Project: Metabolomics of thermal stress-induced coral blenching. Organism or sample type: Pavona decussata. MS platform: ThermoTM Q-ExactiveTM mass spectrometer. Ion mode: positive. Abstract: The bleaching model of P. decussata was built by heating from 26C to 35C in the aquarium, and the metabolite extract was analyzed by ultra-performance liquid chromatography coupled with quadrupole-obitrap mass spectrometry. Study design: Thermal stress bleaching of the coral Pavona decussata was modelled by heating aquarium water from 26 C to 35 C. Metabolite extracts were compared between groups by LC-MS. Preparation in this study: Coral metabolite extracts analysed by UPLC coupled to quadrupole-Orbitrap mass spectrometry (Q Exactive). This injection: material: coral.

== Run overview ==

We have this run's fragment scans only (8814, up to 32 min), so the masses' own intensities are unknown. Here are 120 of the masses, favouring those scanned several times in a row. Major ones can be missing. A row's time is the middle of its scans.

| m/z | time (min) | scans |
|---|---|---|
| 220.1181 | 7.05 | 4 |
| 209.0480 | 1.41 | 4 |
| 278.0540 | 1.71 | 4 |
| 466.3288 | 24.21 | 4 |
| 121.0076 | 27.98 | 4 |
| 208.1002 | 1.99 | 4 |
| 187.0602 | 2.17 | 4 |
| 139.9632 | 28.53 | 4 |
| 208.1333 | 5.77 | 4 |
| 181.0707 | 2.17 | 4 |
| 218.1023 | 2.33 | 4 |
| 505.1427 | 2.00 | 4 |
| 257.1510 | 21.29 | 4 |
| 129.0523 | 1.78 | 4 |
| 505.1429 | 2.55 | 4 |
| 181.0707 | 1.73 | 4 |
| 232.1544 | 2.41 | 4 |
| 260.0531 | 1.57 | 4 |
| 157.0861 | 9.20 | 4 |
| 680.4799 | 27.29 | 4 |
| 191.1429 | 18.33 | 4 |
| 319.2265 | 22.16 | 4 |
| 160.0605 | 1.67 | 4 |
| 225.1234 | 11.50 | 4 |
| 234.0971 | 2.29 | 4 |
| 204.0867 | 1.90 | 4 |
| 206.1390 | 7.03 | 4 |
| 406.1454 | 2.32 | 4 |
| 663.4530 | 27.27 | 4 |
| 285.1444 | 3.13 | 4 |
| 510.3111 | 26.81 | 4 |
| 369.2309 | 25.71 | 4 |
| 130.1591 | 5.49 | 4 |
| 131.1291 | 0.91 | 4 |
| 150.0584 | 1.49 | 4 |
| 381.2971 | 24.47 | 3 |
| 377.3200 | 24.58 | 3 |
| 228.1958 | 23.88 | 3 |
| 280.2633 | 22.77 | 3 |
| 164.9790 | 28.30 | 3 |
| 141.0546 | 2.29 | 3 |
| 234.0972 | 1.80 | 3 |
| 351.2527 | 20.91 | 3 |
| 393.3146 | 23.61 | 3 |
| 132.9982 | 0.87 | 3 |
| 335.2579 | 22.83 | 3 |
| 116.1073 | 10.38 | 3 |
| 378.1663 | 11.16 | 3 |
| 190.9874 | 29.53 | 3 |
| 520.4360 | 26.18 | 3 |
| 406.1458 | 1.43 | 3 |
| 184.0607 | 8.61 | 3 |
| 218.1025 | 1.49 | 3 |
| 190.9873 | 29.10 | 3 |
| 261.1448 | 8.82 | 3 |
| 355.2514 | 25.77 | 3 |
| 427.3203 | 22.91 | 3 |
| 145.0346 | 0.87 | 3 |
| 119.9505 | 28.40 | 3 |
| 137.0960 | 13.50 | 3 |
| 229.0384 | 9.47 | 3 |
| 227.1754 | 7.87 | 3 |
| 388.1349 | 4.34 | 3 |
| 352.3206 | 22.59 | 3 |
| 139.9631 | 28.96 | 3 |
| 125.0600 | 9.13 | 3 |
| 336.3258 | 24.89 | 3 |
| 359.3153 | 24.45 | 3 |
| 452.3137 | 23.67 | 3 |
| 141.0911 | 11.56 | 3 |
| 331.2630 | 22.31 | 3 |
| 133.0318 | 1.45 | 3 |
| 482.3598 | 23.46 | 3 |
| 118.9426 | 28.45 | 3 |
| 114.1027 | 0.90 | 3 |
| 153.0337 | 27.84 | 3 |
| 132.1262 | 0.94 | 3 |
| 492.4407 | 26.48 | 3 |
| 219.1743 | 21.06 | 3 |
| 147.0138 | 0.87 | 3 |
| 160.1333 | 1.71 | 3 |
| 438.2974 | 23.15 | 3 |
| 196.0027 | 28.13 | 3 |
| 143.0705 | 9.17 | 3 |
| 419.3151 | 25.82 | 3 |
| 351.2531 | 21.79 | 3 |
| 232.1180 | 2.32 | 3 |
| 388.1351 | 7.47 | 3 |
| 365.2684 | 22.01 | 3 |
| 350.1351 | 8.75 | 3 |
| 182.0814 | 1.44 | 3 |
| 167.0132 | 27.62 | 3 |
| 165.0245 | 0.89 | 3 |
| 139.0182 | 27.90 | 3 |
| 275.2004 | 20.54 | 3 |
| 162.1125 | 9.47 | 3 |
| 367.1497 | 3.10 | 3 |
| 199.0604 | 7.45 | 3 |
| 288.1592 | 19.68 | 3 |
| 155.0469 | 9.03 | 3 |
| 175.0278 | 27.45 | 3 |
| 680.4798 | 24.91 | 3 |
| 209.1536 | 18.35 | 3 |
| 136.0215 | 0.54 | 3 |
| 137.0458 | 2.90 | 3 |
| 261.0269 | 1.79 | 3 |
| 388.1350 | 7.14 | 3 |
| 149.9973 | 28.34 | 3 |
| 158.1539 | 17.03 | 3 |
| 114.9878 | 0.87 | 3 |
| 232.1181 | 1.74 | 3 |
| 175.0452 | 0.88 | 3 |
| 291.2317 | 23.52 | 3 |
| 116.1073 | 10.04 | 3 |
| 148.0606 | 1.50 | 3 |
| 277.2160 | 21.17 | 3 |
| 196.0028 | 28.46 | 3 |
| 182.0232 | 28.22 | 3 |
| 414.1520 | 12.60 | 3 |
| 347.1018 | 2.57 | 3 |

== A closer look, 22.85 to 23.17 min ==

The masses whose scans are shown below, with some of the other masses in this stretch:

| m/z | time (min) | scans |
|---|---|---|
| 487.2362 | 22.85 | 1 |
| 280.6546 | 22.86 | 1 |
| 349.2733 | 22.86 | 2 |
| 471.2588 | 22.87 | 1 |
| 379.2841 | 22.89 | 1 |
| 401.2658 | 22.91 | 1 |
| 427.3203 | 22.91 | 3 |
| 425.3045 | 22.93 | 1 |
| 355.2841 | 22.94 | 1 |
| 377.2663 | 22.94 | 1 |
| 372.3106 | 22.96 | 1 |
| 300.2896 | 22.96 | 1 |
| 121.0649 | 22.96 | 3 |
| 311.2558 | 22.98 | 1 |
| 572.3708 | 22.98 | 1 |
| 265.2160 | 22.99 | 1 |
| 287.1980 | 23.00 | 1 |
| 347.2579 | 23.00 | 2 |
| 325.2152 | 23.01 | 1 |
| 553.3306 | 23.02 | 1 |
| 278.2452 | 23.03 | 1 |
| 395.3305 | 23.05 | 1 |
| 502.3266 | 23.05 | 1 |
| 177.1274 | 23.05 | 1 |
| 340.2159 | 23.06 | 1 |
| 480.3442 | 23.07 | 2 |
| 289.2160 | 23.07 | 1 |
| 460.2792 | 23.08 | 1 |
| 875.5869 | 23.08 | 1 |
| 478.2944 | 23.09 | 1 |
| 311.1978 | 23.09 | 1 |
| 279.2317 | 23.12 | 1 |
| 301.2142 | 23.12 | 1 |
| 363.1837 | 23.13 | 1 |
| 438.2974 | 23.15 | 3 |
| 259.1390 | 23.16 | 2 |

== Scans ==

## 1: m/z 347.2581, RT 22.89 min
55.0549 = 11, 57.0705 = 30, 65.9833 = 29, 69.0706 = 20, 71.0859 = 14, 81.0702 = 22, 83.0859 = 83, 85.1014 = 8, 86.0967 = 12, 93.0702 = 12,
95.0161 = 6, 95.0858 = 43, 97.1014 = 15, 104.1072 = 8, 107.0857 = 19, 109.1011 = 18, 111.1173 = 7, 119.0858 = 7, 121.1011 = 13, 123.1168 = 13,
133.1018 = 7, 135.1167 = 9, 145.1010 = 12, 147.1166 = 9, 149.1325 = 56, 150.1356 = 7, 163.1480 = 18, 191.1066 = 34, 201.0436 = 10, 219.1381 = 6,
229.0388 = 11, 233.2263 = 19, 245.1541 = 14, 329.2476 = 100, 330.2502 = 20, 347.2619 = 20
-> The ion is best explained as C22H35O3+.

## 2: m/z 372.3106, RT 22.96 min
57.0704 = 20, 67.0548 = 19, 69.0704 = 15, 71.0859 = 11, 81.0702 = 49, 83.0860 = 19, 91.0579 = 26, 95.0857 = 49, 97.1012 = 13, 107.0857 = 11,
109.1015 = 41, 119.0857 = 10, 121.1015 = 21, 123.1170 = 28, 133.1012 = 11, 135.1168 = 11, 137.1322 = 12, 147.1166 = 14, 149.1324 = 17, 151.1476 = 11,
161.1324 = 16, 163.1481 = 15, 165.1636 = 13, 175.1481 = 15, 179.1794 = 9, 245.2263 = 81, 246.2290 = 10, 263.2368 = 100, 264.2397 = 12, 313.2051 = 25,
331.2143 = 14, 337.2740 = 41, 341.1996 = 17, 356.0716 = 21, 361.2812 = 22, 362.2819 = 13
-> [M+NH4]+ of C21H38O4. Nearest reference: MG 18:2; the fit is partial.

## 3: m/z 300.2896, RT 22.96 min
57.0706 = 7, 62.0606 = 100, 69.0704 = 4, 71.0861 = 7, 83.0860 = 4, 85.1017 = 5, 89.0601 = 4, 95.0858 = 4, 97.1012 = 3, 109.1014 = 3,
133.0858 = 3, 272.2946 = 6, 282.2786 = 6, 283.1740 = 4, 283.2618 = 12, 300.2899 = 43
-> [M+H]+ of Palmitoylethanolamide (C18H37NO2); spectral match. CCCCCCCCCCCCCCCC(=O)NCCO Lipid shorthand: NAE 16:0. Chain, branch and double-bond positions are not determined.

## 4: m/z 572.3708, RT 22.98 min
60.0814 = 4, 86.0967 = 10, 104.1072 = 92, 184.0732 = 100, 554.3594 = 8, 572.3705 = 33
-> Lipid: LPC 22:4 (C30H54NO7P, [M+H]+).

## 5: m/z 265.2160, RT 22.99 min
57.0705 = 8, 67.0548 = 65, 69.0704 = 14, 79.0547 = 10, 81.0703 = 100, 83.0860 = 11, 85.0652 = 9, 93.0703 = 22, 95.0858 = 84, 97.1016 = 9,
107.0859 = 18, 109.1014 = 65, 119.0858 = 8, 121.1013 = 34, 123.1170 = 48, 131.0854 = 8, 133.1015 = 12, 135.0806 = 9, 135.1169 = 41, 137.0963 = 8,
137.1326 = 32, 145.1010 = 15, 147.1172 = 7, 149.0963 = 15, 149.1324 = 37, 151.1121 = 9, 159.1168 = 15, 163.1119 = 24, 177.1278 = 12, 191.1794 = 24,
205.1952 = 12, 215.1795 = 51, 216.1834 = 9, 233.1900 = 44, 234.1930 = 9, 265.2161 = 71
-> Composition C17H29O2+; not identified further.

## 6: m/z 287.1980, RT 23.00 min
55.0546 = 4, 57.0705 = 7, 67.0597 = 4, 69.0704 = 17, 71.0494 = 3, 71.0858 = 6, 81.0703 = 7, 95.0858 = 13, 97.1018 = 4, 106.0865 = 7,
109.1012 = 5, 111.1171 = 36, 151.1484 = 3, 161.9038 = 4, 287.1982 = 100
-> Tentatively the lipid FA 16:3 methyl ester (C17H28O2, [M+Na]+). Another ion of the same compound would help confirm this.

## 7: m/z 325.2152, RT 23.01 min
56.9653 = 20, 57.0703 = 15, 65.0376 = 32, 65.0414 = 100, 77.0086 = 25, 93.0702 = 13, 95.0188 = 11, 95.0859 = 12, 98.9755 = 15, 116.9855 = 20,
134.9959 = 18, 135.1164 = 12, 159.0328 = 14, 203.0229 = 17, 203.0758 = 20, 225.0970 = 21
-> Tentative composition C22H29O2+. This scan alone may not settle the call.

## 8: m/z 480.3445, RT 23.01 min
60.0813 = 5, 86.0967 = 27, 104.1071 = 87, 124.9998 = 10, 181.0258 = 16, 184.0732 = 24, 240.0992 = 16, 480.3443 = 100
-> Fragments: 240.0992 C8H19NO5P+, 184.0732 C5H15NO4P+, 104.1071 C5H14NO+, 86.0967 C5H12N+. Composition C24H51NO6P+; not identified further.

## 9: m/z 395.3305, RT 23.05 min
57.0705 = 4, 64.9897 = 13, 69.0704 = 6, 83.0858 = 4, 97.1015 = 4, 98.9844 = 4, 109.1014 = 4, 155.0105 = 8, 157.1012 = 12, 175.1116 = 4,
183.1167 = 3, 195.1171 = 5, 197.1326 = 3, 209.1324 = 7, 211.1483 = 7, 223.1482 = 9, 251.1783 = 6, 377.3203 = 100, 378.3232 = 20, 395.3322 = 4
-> Fragments: 377.3203 C28H41+, 223.1482 C17H19+, 157.1012 C12H13+. Composition C28H43O+; not identified further.

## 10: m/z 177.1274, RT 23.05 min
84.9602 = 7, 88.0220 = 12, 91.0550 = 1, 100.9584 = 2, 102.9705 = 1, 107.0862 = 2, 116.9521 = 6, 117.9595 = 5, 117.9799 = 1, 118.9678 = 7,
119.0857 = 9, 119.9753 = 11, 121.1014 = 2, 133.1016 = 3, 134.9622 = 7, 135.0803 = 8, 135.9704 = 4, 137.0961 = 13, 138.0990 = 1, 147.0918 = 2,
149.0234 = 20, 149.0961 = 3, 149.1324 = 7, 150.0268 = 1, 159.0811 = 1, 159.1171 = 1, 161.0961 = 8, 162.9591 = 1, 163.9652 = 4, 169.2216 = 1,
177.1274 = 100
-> Tentative composition C12H17O+. This spectrum alone may not be enough to confirm it.

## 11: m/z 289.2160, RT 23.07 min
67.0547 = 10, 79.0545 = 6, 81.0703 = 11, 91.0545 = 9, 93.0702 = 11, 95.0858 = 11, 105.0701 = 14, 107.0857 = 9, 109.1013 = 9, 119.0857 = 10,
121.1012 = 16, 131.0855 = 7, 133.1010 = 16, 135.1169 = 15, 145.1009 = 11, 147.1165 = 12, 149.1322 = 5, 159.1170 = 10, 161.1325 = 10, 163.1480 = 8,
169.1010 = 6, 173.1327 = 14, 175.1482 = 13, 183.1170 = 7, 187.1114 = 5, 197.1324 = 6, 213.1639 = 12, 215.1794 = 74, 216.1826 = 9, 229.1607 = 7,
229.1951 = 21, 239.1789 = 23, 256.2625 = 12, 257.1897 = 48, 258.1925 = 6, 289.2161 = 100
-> Peaks explained: 257.1897 C18H25O+, 239.1789 C18H23+, 229.1951 C17H25+, 215.1794 C16H23+. Composition C19H29O2+; not identified further.

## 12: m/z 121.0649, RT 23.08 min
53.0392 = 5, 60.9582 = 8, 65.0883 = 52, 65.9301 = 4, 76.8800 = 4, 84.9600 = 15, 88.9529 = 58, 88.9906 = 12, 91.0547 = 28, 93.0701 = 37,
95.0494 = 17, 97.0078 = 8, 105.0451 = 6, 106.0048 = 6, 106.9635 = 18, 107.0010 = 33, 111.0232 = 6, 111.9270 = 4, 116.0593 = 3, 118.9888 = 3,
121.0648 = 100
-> Composition C8H9O+; not identified further. Much of the strong signal is not assigned to this ion.

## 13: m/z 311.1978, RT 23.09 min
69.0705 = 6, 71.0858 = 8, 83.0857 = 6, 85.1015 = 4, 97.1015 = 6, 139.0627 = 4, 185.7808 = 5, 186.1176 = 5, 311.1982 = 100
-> Tentative composition C19H28NaO2+. Another ion of the same compound would help confirm this.

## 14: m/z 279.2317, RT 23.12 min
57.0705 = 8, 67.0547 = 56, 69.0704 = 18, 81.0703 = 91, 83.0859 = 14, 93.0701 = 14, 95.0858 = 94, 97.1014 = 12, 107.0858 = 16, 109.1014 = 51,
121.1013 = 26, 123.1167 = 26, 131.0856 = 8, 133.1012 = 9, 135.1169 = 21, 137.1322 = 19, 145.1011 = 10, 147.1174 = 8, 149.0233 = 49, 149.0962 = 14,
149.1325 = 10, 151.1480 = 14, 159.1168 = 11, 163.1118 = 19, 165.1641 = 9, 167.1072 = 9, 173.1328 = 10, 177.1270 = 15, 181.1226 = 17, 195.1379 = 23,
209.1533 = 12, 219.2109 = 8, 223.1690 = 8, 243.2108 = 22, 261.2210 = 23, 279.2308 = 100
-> Fragment formulas: 123.1167 C9H15+, 121.1013 C9H13+, 109.1014 C8H13+, 95.0858 C7H11+, 81.0703 C6H9+, 67.0547 C5H7+. Composition C18H31O2+; not identified further.

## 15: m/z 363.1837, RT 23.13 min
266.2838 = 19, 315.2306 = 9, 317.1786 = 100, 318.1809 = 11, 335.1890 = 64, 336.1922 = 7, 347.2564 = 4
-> Tentative formulas, best first: C20H28ClN2O2+ 0.44. Neutral losses: CO to 335.1890, CH2O2 to 317.1786.

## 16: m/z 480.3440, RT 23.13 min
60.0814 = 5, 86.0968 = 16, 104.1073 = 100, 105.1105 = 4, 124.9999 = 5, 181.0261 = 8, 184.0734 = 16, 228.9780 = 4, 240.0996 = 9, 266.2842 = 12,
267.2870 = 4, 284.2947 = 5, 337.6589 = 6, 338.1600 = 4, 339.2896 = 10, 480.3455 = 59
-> Probably LPC O-16:1, C24H50NO6P, as [M+H]+.

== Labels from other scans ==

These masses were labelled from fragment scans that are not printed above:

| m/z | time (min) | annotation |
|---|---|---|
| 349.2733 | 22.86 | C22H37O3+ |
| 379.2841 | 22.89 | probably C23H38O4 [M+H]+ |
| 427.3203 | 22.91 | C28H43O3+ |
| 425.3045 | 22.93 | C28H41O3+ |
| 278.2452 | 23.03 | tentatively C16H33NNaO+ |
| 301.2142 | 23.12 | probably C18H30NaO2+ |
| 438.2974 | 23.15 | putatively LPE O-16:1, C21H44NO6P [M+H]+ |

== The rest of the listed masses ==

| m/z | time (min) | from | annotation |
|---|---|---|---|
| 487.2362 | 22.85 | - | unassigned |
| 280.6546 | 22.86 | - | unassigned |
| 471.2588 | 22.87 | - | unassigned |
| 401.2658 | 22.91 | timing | probably [M+Na]+ of the molecule that gives 379.2841 (C23H38O4) |
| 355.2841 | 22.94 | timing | probably [M+H]+ of the molecule that gives 372.3106 (tentatively MG 18:2 or an isomer) |
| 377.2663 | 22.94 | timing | probably [M+Na]+ of the molecule that gives 372.3106 (tentatively MG 18:2 or an isomer) |
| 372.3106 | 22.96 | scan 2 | tentatively MG 18:2 or an isomer, C21H38O4 [M+NH4]+ |
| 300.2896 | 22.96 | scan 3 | putatively Palmitoylethanolamide or an isomer, C18H37NO2 [M+H]+ |
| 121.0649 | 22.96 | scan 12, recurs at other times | probably C8H9O+ (the spectrum may be mixed) (perhaps background, or a peak's tail) |
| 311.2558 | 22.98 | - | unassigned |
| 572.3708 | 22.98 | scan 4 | LPC 22:4, C30H54NO7P [M+H]+ |
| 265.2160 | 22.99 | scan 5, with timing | probably [M+H]+ of the molecule that gives 287.1980 (tentatively FA 16:3 methyl ester) |
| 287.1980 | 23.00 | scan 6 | tentatively FA 16:3 methyl ester, C17H28O2 [M+Na]+ |
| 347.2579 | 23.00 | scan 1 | C22H35O3+ |
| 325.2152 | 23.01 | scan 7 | tentatively C22H29O2+ |
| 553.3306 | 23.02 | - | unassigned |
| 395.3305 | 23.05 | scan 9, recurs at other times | C28H43O+ (perhaps background, or a peak's tail) |
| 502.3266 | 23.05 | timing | probably [M+Na]+ of the molecule that gives 480.3442 (likely LPC O-16:1) |
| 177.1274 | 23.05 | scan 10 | tentatively C12H17O+ |
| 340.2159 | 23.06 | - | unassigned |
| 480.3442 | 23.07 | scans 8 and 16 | likely LPC O-16:1, C24H50NO6P [M+H]+ |
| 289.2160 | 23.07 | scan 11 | C19H29O2+ |
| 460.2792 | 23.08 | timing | probably [M+Na]+ of the molecule that gives 438.2974 (putatively LPE O-16:1) |
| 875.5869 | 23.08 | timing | probably [2M+H]+ of the molecule that gives 438.2974 (putatively LPE O-16:1) |
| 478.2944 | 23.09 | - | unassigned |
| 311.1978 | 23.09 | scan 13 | tentatively C19H28NaO2+ |
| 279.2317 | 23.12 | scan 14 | C18H31O2+ |
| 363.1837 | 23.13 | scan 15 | unassigned |
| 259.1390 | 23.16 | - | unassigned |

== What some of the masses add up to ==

- At 22.89 min, 2 masses probably come from one molecule, C23H38O4: 379.2841 [M+H]+ and 401.2658 [M+Na]+.
- At 22.96 min, 3 masses probably come from one molecule, tentatively MG 18:2 or an isomer (C21H38O4): 372.3106 [M+NH4]+, 355.2841 [M+H]+ and 377.2663 [M+Na]+.
- At 23.00 min, 2 masses probably come from one molecule, tentatively FA 16:3 methyl ester (C17H28O2): 287.1980 [M+Na]+ and 265.2160 [M+H]+.
- At 23.07 min, 2 masses probably come from one molecule, likely LPC O-16:1 (C24H50NO6P): 480.3442 [M+H]+ and 502.3266 [M+Na]+.
- At 23.15 min, 3 masses probably come from one molecule, putatively LPE O-16:1 (C21H44NO6P): 438.2974 [M+H]+, 460.2792 [M+Na]+ and 875.5869 [2M+H]+.